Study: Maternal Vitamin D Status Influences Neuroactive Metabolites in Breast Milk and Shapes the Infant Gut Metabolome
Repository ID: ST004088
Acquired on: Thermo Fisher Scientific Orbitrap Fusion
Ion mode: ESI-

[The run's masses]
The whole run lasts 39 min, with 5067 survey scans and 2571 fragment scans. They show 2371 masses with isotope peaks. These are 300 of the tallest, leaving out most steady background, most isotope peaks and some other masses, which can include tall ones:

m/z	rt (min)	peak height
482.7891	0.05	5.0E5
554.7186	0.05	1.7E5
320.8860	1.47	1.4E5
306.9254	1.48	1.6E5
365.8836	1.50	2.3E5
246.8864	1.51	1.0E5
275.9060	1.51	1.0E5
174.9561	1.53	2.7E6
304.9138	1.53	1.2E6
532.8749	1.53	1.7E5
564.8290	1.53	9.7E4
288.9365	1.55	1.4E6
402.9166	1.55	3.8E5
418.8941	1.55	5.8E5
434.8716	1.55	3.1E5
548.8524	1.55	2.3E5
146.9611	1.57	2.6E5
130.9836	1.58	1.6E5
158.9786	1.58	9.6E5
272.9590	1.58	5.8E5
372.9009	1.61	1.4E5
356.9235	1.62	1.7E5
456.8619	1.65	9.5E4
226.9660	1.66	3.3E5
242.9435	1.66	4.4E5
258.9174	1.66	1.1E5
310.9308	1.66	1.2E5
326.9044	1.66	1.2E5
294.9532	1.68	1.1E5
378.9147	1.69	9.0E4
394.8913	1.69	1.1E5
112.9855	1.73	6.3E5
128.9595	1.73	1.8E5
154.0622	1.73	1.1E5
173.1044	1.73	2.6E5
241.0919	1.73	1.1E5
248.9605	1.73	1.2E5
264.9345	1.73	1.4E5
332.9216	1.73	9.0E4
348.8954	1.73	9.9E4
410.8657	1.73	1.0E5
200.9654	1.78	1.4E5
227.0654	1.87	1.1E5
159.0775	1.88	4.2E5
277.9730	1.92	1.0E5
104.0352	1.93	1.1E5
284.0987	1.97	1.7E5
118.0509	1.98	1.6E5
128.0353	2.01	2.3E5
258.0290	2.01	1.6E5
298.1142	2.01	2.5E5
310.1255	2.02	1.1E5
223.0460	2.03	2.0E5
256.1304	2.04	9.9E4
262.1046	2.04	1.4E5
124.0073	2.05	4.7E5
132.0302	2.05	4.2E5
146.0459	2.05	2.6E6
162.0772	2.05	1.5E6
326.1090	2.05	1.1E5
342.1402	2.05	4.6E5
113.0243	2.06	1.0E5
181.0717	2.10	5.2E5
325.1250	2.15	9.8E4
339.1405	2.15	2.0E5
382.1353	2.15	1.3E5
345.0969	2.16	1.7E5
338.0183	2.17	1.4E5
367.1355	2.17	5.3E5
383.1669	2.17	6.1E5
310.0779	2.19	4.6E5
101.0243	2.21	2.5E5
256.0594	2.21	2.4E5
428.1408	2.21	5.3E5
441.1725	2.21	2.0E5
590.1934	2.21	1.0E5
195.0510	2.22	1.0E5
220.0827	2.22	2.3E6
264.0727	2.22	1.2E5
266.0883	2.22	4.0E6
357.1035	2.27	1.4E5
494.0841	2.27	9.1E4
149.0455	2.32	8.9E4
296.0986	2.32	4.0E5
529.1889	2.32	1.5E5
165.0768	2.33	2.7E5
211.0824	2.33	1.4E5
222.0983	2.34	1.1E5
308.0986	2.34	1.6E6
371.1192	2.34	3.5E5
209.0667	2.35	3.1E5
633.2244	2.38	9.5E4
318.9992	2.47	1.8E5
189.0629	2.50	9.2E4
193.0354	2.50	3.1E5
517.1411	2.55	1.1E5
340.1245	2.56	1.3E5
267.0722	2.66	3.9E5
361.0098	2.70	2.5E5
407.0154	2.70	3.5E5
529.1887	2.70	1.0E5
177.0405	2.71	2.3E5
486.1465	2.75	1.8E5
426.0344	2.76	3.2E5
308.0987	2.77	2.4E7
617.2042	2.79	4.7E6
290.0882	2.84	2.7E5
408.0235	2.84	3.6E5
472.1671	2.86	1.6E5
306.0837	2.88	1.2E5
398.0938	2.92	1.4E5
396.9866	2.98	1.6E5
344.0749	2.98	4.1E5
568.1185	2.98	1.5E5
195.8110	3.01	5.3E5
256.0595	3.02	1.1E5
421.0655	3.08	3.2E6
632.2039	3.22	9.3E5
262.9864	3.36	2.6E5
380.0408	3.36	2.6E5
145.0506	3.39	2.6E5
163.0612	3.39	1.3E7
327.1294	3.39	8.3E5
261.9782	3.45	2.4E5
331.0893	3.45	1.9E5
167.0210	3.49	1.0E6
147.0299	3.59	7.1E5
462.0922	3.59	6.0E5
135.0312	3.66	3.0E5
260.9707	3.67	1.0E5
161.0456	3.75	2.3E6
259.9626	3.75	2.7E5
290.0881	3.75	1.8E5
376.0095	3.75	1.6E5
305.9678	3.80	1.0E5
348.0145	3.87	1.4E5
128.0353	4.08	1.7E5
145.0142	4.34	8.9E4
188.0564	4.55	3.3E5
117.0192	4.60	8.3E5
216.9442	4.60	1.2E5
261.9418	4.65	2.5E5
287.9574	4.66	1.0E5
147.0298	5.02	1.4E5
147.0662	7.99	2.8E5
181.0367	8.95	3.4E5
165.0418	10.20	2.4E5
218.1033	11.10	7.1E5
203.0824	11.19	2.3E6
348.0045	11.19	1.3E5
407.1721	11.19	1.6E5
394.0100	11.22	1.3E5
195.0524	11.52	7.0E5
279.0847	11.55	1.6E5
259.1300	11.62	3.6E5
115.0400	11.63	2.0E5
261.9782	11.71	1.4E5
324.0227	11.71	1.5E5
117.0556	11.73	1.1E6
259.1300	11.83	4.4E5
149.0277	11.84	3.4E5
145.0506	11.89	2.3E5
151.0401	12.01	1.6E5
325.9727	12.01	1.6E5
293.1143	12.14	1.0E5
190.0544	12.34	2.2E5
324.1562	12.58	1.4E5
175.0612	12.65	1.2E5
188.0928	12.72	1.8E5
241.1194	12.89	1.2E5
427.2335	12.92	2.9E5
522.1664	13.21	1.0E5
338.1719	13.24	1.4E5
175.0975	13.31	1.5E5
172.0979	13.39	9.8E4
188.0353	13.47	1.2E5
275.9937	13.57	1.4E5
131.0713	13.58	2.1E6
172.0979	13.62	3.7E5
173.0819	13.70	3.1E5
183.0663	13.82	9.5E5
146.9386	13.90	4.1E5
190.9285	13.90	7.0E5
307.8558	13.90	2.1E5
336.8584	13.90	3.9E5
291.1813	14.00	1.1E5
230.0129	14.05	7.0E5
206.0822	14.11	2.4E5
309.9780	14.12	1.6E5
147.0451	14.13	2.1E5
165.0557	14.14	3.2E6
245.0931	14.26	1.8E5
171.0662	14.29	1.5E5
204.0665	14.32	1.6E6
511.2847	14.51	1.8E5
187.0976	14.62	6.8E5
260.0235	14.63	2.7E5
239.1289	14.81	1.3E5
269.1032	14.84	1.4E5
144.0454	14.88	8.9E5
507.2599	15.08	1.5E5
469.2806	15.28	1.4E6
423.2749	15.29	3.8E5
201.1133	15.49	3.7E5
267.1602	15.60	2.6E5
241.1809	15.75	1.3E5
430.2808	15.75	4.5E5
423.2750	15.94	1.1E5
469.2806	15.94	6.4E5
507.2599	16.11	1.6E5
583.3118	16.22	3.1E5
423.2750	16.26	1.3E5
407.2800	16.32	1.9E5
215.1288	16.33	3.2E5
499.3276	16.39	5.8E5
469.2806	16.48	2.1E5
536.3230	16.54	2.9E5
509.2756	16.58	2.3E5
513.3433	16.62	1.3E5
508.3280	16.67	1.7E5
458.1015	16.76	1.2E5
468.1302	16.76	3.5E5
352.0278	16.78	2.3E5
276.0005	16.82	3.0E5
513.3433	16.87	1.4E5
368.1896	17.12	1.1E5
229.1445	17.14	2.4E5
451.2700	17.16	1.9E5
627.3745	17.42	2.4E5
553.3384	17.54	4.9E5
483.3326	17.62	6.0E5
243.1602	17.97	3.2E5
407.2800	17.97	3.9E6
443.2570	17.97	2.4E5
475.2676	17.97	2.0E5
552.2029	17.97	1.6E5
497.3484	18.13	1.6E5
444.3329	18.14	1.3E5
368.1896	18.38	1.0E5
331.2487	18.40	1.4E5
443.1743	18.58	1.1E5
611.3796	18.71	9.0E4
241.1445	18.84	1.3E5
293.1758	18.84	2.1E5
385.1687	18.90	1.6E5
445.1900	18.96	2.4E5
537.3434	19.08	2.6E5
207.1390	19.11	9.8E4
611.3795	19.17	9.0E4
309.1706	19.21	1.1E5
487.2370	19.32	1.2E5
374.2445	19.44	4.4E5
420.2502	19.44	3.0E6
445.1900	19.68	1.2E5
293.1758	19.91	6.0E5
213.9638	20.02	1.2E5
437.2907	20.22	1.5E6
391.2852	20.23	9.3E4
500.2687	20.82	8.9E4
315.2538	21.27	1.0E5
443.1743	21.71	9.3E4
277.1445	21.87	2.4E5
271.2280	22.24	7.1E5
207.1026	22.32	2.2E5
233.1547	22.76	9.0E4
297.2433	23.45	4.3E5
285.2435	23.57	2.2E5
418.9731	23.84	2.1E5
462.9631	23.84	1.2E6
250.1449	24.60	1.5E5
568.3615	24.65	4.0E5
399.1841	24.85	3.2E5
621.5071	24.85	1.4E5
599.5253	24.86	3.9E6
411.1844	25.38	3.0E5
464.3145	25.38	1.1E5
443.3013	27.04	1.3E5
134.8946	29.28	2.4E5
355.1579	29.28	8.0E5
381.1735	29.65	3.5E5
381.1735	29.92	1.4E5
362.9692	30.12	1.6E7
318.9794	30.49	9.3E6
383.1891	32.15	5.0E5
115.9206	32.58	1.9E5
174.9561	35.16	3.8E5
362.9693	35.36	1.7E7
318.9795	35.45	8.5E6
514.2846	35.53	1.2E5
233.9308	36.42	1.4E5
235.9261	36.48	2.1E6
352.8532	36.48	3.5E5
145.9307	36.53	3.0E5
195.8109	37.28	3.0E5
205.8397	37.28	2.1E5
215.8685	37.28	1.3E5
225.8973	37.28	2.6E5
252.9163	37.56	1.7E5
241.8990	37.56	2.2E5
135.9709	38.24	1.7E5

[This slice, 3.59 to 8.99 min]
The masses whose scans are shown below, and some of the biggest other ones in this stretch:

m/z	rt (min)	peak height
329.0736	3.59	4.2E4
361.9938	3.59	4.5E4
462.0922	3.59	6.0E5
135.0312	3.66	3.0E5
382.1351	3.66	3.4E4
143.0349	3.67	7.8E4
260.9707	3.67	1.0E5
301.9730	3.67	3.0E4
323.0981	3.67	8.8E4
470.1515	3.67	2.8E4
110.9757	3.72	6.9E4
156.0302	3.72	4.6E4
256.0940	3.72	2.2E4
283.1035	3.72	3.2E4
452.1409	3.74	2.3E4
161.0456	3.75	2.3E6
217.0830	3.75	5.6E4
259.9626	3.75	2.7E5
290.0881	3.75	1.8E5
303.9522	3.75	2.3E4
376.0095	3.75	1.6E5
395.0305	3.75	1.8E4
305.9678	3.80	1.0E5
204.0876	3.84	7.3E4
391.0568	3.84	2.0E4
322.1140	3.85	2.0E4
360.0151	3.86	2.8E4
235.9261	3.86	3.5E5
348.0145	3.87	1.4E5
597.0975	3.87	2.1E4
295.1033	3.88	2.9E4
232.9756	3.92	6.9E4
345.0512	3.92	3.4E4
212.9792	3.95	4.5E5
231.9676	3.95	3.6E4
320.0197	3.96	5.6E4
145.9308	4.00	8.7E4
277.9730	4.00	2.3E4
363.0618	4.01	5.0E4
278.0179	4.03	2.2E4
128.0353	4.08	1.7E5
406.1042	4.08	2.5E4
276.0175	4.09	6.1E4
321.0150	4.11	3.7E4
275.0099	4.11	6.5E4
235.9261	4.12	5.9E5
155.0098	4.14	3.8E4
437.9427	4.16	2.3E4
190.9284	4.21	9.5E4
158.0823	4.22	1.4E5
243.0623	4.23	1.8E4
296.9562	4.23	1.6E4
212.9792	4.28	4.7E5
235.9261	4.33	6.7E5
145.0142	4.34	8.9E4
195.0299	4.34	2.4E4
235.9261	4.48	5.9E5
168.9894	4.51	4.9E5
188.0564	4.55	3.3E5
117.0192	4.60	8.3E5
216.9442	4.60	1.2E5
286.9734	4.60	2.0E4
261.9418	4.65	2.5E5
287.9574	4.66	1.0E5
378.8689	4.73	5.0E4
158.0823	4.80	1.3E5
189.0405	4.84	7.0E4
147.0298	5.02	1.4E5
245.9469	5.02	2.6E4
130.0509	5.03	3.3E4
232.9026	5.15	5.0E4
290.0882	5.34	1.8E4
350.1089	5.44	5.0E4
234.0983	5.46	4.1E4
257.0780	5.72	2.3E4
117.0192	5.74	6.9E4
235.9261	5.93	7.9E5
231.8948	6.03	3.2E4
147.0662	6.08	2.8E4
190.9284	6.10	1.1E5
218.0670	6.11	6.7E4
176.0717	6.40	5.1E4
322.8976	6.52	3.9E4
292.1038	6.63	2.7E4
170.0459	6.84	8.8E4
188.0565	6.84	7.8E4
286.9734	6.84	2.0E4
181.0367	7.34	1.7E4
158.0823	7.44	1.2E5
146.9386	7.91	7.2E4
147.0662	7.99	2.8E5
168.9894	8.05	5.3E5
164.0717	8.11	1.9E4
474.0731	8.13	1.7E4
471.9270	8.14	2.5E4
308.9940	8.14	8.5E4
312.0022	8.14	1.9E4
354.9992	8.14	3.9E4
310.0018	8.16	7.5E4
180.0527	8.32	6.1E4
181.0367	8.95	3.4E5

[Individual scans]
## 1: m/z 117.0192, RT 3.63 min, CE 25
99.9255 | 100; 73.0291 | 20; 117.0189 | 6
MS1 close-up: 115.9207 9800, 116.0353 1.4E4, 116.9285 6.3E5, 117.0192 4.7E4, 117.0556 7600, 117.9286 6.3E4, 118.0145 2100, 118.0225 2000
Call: Ion C4H5O4-, likely [M-H]- of C4H6O4; structure open. The spectrum may be mixed.

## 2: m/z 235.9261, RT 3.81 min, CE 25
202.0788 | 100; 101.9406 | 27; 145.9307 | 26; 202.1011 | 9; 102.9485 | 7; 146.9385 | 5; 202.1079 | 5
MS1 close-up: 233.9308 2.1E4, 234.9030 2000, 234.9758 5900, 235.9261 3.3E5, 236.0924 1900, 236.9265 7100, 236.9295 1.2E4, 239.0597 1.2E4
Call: Likely inorganic or metal-containing ion.

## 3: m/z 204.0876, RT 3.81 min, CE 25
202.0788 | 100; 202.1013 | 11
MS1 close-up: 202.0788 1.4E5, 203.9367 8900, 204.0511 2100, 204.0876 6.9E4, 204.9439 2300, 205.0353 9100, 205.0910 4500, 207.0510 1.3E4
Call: Best ion formula, uncertain: C8H14NO5-. Much of the strong signal is not assigned to this ion.

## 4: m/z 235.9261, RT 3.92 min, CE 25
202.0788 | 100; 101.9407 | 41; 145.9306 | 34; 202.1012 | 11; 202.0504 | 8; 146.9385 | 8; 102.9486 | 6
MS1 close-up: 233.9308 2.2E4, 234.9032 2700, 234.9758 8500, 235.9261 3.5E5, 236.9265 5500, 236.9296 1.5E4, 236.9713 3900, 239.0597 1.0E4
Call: Likely inorganic or metal-containing ion.

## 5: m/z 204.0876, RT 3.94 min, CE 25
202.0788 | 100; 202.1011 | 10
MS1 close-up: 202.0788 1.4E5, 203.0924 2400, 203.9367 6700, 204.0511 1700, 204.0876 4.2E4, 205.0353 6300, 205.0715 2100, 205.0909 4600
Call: Best ion formula, uncertain: C8H14NO5-. Much of the strong signal is not assigned to this ion.

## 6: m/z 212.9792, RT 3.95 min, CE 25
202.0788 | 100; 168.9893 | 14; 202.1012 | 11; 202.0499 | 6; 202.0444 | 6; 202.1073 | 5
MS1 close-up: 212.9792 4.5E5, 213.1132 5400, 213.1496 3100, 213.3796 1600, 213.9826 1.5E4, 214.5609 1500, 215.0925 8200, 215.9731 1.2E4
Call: Composition C4F7O2-; not identified further. Much of the strong signal is not assigned to this ion.

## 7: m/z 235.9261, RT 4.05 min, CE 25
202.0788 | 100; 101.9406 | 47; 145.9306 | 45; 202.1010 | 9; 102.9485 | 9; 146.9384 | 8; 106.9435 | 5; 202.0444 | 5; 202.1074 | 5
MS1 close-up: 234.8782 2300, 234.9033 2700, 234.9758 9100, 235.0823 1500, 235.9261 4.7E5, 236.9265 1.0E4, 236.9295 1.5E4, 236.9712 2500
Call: Likely inorganic or metal-containing ion.

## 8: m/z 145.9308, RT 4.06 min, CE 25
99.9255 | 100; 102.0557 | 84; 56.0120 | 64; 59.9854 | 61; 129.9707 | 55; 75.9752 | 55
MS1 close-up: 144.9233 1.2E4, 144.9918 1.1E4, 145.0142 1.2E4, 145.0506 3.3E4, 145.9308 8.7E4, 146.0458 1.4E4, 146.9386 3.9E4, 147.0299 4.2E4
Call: Likely inorganic or metal-containing ion.

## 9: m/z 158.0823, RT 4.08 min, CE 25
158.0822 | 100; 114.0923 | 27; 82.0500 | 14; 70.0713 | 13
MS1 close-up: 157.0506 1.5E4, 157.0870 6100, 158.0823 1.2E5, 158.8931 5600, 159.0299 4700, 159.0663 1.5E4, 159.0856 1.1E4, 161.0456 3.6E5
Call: Ion C7H12NO3-, likely [M-H]- of C7H13NO3; structure open.

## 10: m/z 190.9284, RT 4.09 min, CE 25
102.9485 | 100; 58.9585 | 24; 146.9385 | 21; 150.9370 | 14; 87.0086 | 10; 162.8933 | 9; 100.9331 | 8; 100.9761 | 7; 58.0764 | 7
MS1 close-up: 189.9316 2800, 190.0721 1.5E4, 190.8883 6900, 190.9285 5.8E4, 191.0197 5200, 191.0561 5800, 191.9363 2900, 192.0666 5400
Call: Likely inorganic or metal-containing ion.

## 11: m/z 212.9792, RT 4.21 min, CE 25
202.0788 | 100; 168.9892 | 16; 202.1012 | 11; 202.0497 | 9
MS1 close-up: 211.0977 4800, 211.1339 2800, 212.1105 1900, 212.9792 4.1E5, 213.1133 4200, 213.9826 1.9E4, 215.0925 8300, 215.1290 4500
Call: Composition C4F7O2-; not identified further. Much of the strong signal is not assigned to this ion.

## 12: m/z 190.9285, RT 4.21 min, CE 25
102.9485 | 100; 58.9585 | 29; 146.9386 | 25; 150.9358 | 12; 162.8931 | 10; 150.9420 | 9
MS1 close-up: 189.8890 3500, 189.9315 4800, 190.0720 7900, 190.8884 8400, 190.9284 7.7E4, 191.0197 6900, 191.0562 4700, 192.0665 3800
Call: Likely inorganic or metal-containing ion.

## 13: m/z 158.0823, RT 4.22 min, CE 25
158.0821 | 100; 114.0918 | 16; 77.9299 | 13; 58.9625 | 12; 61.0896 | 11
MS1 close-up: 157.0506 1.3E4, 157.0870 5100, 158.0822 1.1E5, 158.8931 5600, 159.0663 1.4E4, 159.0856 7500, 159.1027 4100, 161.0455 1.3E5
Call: Ion C7H12NO3-, likely [M-H]- of C7H13NO3; structure open.

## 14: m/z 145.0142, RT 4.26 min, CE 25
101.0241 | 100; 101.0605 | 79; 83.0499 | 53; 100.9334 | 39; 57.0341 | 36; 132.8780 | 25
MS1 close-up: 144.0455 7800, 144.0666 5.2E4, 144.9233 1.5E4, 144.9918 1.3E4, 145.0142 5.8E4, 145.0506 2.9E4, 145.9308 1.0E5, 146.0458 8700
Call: Tentatively Alpha-ketoglutaric acid, O=C(O)CCC(=O)C(=O)O (C5H6O5, [M-H]-). The spectrum may be mixed.

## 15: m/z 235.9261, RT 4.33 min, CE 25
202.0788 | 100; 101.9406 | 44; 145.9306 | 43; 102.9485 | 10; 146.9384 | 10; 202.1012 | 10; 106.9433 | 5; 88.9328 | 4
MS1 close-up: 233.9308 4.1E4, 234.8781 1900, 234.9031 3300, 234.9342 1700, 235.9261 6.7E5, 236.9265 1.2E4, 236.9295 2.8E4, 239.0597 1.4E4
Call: Likely inorganic or metal-containing ion.

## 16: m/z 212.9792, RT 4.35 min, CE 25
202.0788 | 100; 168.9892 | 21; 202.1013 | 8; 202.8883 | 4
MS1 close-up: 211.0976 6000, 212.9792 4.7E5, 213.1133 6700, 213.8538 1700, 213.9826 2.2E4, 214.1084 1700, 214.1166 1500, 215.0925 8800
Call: Composition C4F7O2-; not identified further. Much of the strong signal is not assigned to this ion.

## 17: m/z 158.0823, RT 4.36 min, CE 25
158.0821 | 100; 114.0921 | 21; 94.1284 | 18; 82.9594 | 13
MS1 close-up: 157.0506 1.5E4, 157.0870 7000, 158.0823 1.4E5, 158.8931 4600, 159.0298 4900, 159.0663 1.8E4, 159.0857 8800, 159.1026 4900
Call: Ion C7H12NO3-, likely [M-H]- of C7H13NO3; structure open.

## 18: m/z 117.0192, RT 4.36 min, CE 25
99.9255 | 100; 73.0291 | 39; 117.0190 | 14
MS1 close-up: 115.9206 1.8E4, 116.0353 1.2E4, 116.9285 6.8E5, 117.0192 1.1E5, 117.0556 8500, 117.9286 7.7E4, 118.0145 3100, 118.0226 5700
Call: Ion C4H5O4-, likely [M-H]- of C4H6O4; structure open. The spectrum may be mixed.

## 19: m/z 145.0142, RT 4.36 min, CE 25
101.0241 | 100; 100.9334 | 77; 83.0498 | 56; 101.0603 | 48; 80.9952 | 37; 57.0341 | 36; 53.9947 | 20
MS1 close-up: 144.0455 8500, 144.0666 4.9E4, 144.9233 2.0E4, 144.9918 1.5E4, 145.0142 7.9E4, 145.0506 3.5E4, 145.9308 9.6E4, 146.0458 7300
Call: Best ion formula, uncertain: C5H5O5-. The call may need more than this one scan. The spectrum may be mixed.

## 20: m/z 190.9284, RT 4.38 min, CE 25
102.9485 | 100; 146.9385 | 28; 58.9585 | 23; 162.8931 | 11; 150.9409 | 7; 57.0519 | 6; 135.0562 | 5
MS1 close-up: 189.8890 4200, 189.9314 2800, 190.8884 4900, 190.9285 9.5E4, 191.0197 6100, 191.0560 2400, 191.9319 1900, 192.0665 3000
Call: Likely inorganic or metal-containing ion.

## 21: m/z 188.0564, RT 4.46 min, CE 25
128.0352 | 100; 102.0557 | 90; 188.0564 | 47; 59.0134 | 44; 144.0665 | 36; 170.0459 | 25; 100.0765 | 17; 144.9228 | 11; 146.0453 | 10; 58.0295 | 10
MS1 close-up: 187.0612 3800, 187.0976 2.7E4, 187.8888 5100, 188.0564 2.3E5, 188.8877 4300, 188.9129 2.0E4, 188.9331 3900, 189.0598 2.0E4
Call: [M-H]- of N-acetyl-dl-glutamic acid (C7H11NO5); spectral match. OC(=O)C(CCC(=O)O)N=C(C)O. (Carboxylic acids and derivatives).
Peak assignments: 58.0295: C2H4NO-; 59.0134: C2H3O2- acetate or sugar cross-ring ion; 100.0765: C5H10NO- loss of C2O4; 102.0557: C4H8NO2- loss of C3H2O3; 128.0352: C5H6NO3- loss of C2H4O2; 144.0665: C6H10NO3- loss of CO2; 146.0453: C5H8NO4- loss of C2H2O; 170.0459: C7H8NO4- loss of H2O; 188.0564: C7H10NO5- precursor

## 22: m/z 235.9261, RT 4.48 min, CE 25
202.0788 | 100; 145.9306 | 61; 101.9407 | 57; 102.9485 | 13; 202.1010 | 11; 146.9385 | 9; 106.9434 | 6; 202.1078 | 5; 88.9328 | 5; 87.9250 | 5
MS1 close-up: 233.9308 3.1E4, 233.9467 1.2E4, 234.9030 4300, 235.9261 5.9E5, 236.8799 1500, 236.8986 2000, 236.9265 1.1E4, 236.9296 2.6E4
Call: Likely inorganic or metal-containing ion.

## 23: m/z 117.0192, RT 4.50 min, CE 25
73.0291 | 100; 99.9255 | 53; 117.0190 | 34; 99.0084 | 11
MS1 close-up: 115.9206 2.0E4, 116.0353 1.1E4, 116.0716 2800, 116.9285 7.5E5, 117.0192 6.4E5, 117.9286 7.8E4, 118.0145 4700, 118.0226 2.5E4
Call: Ion C4H5O4-, likely [M-H]- of C4H6O4; structure open.
Peak assignments: 73.0291: C3H5O2- loss of CO2; 99.0084: C4H3O3- loss of H2O; 117.0190: C4H5O4- precursor
Chance of each structure for C4H6O4 [M-H]-: 38% Succinic acid, O=C(O)CCC(=O)O; 62% other

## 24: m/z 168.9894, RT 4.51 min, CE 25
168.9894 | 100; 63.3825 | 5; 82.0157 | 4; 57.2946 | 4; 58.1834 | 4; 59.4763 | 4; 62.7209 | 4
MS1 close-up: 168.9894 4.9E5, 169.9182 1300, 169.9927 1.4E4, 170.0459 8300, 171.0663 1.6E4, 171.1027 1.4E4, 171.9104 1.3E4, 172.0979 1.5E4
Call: Likely inorganic or metal-containing ion. A better scan would help confirm this.

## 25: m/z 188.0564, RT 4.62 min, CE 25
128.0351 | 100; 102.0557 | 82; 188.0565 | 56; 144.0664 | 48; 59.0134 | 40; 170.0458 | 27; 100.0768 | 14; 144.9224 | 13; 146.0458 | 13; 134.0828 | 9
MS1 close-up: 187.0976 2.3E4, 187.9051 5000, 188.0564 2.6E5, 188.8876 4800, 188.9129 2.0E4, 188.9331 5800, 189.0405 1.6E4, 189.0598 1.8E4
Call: C7H11NO5, seen as [M-H]-. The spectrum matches N-acetyl-dl-glutamic acid, CC(O)=NC(CCC(=O)O)C(=O)O (MSI level 2). No standard was run, so an isomer is possible. Belongs to Organic acids and derivatives > Carboxylic acids and derivatives.
Peak assignments: 59.0134: C2H3O2- acetate or sugar cross-ring ion; 100.0768: C5H10NO- loss of C2O4; 102.0557: C4H8NO2- loss of C3H2O3; 128.0351: C5H6NO3- loss of C2H4O2; 144.0664: C6H10NO3- loss of CO2; 146.0458: C5H8NO4- loss of C2H2O; 170.0458: C7H8NO4- loss of H2O; 188.0565: C7H10NO5- precursor

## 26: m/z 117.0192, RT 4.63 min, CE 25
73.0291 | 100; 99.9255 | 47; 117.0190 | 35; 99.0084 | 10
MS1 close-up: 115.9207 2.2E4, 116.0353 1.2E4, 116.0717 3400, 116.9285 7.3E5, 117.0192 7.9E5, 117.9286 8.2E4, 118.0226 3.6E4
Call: Ion C4H5O4-, likely [M-H]- of C4H6O4; structure open.
Peak assignments: 73.0291: C3H5O2- loss of CO2; 99.0084: C4H3O3- loss of H2O; 117.0190: C4H5O4- precursor
Chance of each structure for C4H6O4 [M-H]-: 38% Succinic acid, O=C(O)CCC(=O)O; 62% other

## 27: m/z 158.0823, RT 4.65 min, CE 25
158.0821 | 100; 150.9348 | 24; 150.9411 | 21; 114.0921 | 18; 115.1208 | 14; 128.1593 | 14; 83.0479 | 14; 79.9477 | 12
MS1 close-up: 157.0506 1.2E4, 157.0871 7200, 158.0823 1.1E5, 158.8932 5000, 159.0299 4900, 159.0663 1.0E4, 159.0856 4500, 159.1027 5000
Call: Best ion formula, uncertain: C7H12NO3-.

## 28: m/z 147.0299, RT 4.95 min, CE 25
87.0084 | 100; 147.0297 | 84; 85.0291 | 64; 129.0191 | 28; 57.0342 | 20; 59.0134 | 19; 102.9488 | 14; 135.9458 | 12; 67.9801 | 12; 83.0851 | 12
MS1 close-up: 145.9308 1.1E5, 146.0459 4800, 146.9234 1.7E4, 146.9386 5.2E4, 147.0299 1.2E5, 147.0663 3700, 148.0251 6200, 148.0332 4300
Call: Composition C5H7O5-; not identified further.
Peak assignments: 57.0342: C3H5O- loss of C2H2O4; 59.0134: C2H3O2- loss of C3H4O3; 85.0291: C4H5O2- loss of CH2O3; 87.0084: C3H3O3- loss of C2H4O2; 129.0191: C5H5O4- loss of H2O; 147.0297: C5H7O5- precursor

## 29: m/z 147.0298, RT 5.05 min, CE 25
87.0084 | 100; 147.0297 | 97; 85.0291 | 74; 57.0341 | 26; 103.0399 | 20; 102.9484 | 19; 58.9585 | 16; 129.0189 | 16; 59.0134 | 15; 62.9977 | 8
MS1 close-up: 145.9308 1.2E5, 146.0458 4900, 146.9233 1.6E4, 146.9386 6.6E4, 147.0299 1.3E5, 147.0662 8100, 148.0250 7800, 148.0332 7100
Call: Composition C5H7O5-; not identified further.
Peak assignments: 57.0341: C3H5O- loss of C2H2O4; 59.0134: C2H3O2- loss of C3H4O3; 85.0291: C4H5O2- loss of CH2O3; 87.0084: C3H3O3- loss of C2H4O2; 103.0399: C4H7O3- loss of CO2; 129.0189: C5H5O4- loss of H2O; 147.0297: C5H7O5- precursor

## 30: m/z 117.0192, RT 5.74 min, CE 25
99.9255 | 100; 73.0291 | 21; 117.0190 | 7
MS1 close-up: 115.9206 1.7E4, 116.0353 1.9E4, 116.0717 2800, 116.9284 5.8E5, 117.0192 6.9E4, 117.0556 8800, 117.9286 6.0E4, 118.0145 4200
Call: Ion C4H5O4-, likely [M-H]- of C4H6O4; structure open. The spectrum may be mixed.

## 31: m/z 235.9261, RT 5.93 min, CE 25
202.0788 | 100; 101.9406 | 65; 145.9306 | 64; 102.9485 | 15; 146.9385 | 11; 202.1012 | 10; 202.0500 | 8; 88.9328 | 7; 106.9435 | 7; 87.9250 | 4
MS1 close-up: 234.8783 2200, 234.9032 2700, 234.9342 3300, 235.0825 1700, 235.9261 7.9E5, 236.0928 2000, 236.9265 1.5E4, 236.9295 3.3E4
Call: Likely inorganic or metal-containing ion.

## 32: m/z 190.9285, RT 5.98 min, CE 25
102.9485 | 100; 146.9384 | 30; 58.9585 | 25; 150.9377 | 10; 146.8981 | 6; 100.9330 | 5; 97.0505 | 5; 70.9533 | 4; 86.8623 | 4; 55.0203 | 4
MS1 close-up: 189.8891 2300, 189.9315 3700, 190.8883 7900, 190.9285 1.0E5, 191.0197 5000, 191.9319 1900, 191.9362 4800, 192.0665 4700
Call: Likely inorganic or metal-containing ion.

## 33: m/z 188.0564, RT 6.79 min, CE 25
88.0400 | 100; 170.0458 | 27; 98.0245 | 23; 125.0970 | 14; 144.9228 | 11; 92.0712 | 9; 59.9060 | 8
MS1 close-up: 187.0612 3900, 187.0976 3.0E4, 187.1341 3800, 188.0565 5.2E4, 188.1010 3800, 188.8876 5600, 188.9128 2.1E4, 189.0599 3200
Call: Composition C7H10NO5-; not identified further. Likely class: Carboxylic acids and derivatives.
Peak assignments: 88.0400: C3H6NO2-; 98.0245: C4H4NO2- loss of C3H6O3; 170.0458: C7H8NO4- loss of H2O

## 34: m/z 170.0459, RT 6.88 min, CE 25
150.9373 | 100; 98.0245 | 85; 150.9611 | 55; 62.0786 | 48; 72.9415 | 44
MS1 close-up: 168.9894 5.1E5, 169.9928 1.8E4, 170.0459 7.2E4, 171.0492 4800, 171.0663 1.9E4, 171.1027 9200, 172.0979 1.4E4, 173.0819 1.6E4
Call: Comes out with scan 33, which has this ion among its fragments, so it may be a piece broken off in the ion source. Going by this scan only: Ion C7H8NO4-, likely [M-H]- of C7H9NO4; structure open.

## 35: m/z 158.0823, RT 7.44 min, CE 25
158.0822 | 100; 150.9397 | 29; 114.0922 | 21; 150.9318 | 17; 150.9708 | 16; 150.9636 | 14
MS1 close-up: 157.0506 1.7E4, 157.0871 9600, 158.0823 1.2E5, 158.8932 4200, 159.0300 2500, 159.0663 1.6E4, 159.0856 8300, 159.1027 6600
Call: Ion C7H12NO3-, likely [M-H]- of C7H13NO3; structure open.

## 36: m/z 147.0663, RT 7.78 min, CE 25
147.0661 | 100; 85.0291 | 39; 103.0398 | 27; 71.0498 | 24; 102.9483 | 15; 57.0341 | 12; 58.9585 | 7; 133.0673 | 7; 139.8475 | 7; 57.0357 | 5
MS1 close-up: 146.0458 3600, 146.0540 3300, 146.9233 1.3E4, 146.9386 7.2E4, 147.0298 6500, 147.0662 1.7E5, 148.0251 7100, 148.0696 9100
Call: Ion C6H11O4-, likely [M-H]- of C6H12O4; structure open.
Peak assignments: 57.0341: C3H5O- loss of C3H6O3; 71.0498: C4H7O- loss of C2H4O3; 85.0291: C4H5O2- loss of C2H6O2; 103.0398: C4H7O3- loss of C2H4O; 147.0661: C6H11O4- precursor

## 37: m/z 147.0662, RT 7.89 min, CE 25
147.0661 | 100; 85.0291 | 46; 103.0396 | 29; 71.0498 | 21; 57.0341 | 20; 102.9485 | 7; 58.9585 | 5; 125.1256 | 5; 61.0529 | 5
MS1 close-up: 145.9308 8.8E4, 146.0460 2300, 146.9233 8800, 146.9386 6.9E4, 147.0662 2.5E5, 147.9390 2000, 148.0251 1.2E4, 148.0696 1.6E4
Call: Ion C6H11O4-, likely [M-H]- of C6H12O4; structure open.
Peak assignments: 57.0341: C3H5O- loss of C3H6O3; 71.0498: C4H7O- loss of C2H4O3; 85.0291: C4H5O2- loss of C2H6O2; 103.0396: C4H7O3- loss of C2H4O; 147.0661: C6H11O4- precursor

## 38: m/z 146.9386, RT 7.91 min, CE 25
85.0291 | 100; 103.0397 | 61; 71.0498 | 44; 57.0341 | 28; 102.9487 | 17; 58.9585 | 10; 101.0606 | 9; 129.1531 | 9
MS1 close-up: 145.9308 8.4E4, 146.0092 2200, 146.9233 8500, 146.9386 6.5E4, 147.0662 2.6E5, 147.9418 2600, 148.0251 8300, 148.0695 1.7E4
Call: Unassigned. The spectrum may be mixed.

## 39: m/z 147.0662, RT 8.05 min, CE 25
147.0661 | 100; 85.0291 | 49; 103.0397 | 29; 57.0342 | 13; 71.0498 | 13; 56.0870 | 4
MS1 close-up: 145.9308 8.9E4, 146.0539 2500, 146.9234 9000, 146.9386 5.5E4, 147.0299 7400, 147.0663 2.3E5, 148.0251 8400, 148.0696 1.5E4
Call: Ion C6H11O4-, likely [M-H]- of C6H12O4; structure open.
Peak assignments: 57.0342: C3H5O- loss of C3H6O3; 71.0498: C4H7O- loss of C2H4O3; 85.0291: C4H5O2- loss of C2H6O2; 103.0397: C4H7O3- loss of C2H4O; 147.0661: C6H11O4- precursor

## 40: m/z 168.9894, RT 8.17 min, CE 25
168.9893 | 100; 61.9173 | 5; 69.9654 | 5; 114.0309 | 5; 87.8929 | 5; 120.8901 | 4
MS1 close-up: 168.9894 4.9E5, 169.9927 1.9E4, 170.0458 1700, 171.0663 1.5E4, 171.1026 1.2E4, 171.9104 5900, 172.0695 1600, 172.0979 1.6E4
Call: Likely inorganic or metal-containing ion.

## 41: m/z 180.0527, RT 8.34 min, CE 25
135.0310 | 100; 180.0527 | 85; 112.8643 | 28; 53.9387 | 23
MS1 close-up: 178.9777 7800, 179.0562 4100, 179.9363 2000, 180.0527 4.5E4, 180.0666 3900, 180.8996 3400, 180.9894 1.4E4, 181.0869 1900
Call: Ion C6H6N5O2-, likely [M-H]- of C6H7N5O2; structure open.
Peak assignments: 135.0310: C5H3N4O- loss of CH3NO; 180.0527: C6H6N5O2- precursor
Chance of each structure for C6H7N5O2 [M-H]-: 15% 9-amino-1-methyl-8H-purine-2,6-dione, CN1C(=O)N=C2C(=NCN2N)C1=O; 7% NC1=NC(=O)C2NC=NC2C(=O)N1; 4% 2-amino-4a,5,7,8-tetrahydropteridine-4,6-dione, NC1=NC(=O)C2NC(=O)CNC2=N1; 74% other

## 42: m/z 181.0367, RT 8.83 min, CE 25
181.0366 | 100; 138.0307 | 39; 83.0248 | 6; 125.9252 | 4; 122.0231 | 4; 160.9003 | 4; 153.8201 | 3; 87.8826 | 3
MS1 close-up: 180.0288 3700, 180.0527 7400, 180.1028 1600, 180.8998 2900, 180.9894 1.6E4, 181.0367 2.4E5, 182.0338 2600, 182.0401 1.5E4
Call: Tentatively 1-methyluric acid, Cn1c(=O)[nH]c2[nH]c(=O)[nH]c2c1=O (C6H6N4O3, [M-H]-). Likely class: Imidazopyrimidines.
Peak assignments: 83.0248: C3H3N2O- loss of C3H2N2O2; 138.0307: C5H4N3O2- loss of HNCO; 181.0366: C6H5N4O3- precursor
Chance of each structure for C6H6N4O3 [M-H]-: 58% 1-methyluric acid, Cn1c(=O)[nH]c2[nH]c(=O)[nH]c2c1=O; 3% 9-Methyluric acid, Cn1c(=O)[nH]c2c(=O)[nH]c(=O)[nH]c21; 39% other

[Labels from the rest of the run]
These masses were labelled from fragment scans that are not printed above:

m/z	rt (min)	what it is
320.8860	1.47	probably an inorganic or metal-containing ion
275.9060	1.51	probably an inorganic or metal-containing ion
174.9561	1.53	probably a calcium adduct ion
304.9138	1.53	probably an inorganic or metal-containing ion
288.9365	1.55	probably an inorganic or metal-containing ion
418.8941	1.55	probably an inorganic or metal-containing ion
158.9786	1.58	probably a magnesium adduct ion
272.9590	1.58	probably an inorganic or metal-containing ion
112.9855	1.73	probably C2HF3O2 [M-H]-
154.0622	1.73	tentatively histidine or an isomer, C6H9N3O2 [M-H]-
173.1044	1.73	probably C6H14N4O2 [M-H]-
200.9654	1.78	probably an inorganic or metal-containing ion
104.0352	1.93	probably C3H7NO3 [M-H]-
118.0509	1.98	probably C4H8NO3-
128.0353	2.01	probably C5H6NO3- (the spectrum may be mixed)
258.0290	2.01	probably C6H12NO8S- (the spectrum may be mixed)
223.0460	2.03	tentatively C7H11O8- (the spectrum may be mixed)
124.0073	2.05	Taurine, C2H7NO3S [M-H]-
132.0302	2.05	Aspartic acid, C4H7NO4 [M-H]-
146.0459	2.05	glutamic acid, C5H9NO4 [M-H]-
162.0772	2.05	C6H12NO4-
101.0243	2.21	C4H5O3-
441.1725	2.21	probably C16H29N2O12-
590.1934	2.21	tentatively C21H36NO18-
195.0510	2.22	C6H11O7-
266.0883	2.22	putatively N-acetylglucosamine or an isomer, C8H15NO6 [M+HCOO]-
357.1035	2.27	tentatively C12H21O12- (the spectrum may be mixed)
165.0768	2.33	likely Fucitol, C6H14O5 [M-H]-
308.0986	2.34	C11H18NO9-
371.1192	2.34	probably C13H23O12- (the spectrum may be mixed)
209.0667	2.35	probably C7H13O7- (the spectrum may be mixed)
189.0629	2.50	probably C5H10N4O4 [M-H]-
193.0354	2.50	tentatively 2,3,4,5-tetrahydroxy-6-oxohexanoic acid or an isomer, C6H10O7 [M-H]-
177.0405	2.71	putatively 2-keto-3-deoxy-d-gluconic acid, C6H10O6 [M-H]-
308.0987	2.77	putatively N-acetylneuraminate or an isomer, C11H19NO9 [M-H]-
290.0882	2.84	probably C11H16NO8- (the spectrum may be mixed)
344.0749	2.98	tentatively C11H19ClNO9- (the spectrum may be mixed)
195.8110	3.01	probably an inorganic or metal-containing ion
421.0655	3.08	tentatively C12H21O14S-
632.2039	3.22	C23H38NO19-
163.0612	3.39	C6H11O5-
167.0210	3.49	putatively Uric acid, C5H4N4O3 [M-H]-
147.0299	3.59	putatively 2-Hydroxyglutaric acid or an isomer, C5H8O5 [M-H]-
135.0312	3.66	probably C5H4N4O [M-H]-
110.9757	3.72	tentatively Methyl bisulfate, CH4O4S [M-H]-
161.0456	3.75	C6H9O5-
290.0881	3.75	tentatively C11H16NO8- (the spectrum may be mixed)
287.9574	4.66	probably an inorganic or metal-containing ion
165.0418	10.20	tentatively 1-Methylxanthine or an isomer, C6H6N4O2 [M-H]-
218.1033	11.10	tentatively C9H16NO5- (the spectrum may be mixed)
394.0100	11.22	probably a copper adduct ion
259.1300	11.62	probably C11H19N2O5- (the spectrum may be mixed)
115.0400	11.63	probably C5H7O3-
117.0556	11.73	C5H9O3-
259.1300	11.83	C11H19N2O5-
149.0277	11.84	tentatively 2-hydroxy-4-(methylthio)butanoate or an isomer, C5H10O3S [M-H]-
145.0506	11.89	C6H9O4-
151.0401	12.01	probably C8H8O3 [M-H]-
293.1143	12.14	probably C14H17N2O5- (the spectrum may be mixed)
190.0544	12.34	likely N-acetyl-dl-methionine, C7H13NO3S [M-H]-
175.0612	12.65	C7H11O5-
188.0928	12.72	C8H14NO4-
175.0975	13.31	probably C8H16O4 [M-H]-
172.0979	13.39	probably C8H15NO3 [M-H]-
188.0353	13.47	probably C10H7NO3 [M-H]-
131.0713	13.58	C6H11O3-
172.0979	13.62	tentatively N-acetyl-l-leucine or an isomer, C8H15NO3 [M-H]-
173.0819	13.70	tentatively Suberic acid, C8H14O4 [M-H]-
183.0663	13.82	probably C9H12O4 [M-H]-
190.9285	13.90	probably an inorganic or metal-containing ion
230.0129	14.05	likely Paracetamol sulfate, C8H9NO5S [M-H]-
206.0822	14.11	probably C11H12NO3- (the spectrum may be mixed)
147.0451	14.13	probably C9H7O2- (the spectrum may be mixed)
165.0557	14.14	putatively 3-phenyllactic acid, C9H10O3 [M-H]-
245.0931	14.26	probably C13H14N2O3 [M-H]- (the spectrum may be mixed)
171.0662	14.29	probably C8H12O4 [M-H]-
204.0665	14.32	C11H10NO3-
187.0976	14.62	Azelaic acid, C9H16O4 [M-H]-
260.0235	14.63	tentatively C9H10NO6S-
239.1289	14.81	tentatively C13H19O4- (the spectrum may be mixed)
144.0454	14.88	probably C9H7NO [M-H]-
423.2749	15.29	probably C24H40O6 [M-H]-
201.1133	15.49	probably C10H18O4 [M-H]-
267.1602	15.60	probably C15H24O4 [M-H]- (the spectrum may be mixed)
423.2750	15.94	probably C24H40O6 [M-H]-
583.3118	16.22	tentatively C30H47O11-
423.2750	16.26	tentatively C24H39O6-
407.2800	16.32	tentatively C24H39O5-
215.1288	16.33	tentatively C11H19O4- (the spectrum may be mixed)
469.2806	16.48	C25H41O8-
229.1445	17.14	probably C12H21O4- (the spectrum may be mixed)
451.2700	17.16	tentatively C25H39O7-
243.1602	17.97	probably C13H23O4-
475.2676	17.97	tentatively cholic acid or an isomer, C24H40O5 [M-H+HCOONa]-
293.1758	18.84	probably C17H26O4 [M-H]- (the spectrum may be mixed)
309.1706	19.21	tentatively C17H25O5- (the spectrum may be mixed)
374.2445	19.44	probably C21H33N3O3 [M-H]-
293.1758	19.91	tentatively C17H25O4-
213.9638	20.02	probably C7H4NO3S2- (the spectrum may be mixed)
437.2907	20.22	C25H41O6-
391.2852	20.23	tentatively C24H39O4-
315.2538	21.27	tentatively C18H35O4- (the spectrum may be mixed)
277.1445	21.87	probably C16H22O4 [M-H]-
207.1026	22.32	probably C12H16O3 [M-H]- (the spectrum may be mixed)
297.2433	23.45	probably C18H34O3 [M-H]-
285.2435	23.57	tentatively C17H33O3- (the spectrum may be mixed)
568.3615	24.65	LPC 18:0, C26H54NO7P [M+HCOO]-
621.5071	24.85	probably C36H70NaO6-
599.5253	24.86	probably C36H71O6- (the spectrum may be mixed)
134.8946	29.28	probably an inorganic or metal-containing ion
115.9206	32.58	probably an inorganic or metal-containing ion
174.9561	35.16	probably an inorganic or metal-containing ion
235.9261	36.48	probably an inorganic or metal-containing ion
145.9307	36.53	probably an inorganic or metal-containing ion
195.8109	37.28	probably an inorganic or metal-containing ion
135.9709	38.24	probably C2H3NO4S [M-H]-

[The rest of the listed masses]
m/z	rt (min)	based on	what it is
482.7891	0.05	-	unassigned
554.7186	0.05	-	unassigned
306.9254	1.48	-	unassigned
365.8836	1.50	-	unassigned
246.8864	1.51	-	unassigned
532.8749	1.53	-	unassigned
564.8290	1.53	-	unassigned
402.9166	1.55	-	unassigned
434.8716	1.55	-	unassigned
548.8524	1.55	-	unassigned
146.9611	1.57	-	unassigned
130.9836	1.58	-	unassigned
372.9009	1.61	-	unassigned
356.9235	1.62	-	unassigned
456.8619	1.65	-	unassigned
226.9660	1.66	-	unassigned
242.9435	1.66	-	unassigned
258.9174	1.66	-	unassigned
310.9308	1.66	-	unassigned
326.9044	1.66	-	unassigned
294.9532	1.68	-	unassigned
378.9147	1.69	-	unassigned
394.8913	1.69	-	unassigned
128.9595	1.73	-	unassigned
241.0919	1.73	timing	probably [M-H+HCOONa]- of the molecule that gives 173.1044 (C6H14N4O2)
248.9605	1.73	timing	probably [2M+Na-2H]- of the molecule that gives 112.9855 (C2HF3O2)
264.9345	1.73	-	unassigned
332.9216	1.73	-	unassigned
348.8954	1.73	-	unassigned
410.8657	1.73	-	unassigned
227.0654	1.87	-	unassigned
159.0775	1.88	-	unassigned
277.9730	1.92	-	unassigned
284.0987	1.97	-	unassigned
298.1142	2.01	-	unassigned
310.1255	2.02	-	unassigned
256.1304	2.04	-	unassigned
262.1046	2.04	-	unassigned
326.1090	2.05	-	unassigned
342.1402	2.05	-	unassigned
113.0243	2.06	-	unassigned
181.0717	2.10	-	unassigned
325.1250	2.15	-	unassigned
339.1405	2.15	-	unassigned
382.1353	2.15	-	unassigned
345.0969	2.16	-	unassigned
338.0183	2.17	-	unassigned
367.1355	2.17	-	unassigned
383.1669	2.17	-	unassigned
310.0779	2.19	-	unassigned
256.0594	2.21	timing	probably [M+Cl]- of the molecule that gives 266.0883 (putatively N-acetylglucosamine or an isomer)
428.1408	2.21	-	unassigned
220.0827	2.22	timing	probably [M-H]- of the molecule that gives 266.0883 (putatively N-acetylglucosamine or an isomer)
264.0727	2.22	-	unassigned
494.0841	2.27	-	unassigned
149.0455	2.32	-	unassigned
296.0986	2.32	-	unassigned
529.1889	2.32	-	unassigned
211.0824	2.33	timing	probably [M+HCOO]- of the molecule that gives 165.0768 (likely Fucitol)
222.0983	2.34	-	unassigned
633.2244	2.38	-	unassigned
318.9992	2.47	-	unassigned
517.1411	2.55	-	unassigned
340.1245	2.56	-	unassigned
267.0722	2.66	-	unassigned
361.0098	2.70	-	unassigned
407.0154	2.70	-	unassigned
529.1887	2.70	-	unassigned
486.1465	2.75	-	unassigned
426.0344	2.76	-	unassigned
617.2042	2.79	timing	probably [2M-H]- of the molecule that gives 308.0987 (putatively N-acetylneuraminate or an isomer)
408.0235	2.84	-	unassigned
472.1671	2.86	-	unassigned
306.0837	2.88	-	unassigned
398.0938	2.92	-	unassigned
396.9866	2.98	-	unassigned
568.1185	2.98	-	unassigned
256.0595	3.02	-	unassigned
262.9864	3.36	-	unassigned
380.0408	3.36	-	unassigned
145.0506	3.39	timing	probably [M-H-H2O]- of the molecule that gives 163.0612 (C6H12O5)
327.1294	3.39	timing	probably [2M-H]- of the molecule that gives 163.0612 (C6H12O5)
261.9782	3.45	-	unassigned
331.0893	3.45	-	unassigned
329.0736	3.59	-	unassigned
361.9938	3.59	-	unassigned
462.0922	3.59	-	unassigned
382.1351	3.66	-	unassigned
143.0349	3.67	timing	probably [M-H-H2O]- of the molecule that gives 161.0456 (C6H10O5)
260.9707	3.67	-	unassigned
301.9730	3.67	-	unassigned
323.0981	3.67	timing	probably [2M-H]- of the molecule that gives 161.0456 (C6H10O5)
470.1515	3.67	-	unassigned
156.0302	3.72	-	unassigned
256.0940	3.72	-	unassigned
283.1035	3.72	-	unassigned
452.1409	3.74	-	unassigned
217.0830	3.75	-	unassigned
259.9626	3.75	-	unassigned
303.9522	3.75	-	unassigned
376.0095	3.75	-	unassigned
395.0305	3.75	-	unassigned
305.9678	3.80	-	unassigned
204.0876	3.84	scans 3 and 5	tentatively C8H14NO5- (the spectrum may be mixed)
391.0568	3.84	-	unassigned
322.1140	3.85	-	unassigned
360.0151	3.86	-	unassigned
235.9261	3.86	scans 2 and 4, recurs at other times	probably an inorganic or metal-containing ion (perhaps background, or a peak's tail)
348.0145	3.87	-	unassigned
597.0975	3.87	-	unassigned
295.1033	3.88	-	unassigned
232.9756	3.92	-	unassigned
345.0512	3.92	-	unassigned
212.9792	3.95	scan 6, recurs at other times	probably C4F7O2- (the spectrum may be mixed) (perhaps background, or a peak's tail)
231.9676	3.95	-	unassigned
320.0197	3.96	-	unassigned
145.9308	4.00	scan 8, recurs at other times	probably an inorganic or metal-containing ion (perhaps background, or a peak's tail)
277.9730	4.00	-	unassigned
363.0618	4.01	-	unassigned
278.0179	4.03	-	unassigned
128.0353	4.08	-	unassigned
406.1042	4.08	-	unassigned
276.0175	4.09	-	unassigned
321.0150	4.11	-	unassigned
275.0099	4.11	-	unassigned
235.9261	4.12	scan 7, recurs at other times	probably an inorganic or metal-containing ion (perhaps background, or a peak's tail)
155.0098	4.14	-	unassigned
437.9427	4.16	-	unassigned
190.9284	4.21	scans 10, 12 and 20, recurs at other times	probably an inorganic or metal-containing ion (perhaps background, or a peak's tail)
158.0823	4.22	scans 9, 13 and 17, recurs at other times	probably C7H13NO3 [M-H]- (perhaps background, or a peak's tail)
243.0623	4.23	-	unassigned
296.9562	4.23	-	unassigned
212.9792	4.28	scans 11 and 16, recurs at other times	probably C4F7O2- (the spectrum may be mixed) (perhaps background, or a peak's tail)
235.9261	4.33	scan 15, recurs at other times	probably an inorganic or metal-containing ion (perhaps background, or a peak's tail)
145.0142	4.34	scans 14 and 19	tentatively Alpha-ketoglutaric acid, C5H6O5 [M-H]- (the spectrum may be mixed)
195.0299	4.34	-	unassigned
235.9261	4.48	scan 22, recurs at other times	probably an inorganic or metal-containing ion (perhaps background, or a peak's tail)
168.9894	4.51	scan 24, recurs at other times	probably an inorganic or metal-containing ion (perhaps background, or a peak's tail)
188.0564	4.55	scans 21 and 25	putatively N-acetyl-dl-glutamic acid, C7H11NO5 [M-H]-
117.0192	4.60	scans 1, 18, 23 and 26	probably C4H6O4 [M-H]- (the spectrum may be mixed)
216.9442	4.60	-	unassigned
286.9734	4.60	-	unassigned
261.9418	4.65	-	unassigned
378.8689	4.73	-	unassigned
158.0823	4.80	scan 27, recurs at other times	tentatively C7H12NO3- (perhaps background, or a peak's tail)
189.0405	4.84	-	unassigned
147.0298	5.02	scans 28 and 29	C5H7O5-
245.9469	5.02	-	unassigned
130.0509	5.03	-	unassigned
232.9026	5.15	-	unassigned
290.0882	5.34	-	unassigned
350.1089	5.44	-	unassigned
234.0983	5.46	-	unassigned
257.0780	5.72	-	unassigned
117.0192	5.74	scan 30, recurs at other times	probably C4H6O4 [M-H]- (the spectrum may be mixed) (perhaps background, or a peak's tail)
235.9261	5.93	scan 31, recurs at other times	probably an inorganic or metal-containing ion (perhaps background, or a peak's tail)
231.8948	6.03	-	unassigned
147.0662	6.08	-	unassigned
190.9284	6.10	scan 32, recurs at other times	probably an inorganic or metal-containing ion (perhaps background, or a peak's tail)
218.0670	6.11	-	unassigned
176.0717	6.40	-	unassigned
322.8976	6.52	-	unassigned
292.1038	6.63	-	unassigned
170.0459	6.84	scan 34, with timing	C7H8NO4-, probably an in-source fragment of the molecule that gives 188.0565 (C7H10NO5-)
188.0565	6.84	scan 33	C7H10NO5-
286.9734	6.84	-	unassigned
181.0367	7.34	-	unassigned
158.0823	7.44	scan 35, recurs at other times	probably C7H13NO3 [M-H]- (perhaps background, or a peak's tail)
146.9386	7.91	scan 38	unassigned
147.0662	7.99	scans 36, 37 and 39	probably C6H12O4 [M-H]-
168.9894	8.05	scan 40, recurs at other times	probably an inorganic or metal-containing ion (perhaps background, or a peak's tail)
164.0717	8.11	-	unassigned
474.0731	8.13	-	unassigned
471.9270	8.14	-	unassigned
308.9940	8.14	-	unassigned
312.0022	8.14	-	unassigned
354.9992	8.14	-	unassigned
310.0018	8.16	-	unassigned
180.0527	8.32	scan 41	probably C6H7N5O2 [M-H]-
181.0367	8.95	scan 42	tentatively 1-methyluric acid, C6H6N4O3 [M-H]-
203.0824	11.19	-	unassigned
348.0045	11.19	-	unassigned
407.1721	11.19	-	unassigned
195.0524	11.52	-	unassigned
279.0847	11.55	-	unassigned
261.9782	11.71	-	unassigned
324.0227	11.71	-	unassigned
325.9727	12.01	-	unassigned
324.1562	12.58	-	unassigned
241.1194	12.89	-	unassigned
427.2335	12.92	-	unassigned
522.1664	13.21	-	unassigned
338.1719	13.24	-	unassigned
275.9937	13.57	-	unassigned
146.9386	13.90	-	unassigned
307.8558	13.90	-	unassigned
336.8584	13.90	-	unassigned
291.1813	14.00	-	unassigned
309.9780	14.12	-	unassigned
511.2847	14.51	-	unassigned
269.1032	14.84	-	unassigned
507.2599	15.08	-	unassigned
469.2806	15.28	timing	probably [M+HCOO]- of the molecule that gives 423.2749 (C24H40O6)
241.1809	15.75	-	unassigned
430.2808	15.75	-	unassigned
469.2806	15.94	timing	probably [M+HCOO]- of the molecule that gives 423.2750 (C24H40O6)
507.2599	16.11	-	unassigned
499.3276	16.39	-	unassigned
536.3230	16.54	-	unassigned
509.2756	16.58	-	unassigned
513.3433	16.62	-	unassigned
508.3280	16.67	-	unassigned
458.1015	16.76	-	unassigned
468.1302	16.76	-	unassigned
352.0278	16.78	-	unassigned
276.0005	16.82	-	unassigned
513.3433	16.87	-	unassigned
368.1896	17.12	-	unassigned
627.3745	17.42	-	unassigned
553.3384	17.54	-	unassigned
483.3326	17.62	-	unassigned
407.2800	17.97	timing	probably [M-H]- of the molecule that gives 475.2676 (tentatively cholic acid or an isomer)
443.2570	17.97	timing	probably [M+Cl]- of the molecule that gives 475.2676 (tentatively cholic acid or an isomer)
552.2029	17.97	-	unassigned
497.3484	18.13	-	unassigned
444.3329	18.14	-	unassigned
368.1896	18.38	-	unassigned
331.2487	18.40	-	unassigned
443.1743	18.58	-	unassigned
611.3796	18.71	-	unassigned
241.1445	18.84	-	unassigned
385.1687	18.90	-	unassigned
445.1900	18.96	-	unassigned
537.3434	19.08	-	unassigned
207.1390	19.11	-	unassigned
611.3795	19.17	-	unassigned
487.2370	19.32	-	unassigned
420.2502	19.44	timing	probably [M+HCOO]- of the molecule that gives 374.2445 (C21H33N3O3)
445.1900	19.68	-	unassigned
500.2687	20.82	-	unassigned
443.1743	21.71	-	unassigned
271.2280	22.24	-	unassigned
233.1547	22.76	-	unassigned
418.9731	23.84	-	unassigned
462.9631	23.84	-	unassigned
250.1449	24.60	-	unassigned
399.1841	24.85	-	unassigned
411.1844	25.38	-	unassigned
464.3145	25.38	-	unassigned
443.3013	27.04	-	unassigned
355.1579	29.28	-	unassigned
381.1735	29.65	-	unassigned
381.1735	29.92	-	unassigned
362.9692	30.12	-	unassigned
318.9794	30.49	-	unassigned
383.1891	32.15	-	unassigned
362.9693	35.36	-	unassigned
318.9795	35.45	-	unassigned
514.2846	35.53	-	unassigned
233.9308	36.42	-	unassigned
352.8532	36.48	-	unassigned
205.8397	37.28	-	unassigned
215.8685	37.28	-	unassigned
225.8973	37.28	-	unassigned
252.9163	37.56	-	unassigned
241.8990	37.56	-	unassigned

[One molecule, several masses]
- At 1.73 min, 2 masses probably come from one molecule, C2HF3O2: 112.9855 [M-H]- and 248.9605 [2M+Na-2H]-.
- At 1.73 min, 2 masses probably come from one molecule, C6H14N4O2: 173.1044 [M-H]- and 241.0919 [M-H+HCOONa]-.
- At 2.22 min, 3 masses probably come from one molecule, putatively N-acetylglucosamine or an isomer (C8H15NO6): 266.0883 [M+HCOO]-, 220.0827 [M-H]- and 256.0594 [M+Cl]-.
- At 2.33 min, 2 masses probably come from one molecule, likely Fucitol (C6H14O5): 165.0768 [M-H]- and 211.0824 [M+HCOO]-.
- At 2.77 min, 2 masses probably come from one molecule, putatively N-acetylneuraminate or an isomer (C11H19NO9): 308.0987 [M-H]- and 617.2042 [2M-H]-.
- At 3.39 min, 3 masses probably come from one molecule, C6H12O5: 163.0612 [M-H]-, 145.0506 [M-H-H2O]- and 327.1294 [2M-H]-.
- At 3.75 min, 3 masses probably come from one molecule, C6H10O5: 161.0456 [M-H]-, 143.0349 [M-H-H2O]- and 323.0981 [2M-H]-.
- At 15.29 min, 2 masses probably come from one molecule, C24H40O6: 423.2749 [M-H]- and 469.2806 [M+HCOO]-.
- At 15.94 min, 2 masses probably come from one molecule, C24H40O6: 423.2750 [M-H]- and 469.2806 [M+HCOO]-.
- At 17.97 min, 3 masses probably come from one molecule, tentatively cholic acid or an isomer (C24H40O5): 475.2676 [M-H+HCOONa]-, 407.2800 [M-H]- and 443.2570 [M+Cl]-.
- At 19.44 min, 2 masses probably come from one molecule, C21H33N3O3: 374.2445 [M-H]- and 420.2502 [M+HCOO]-.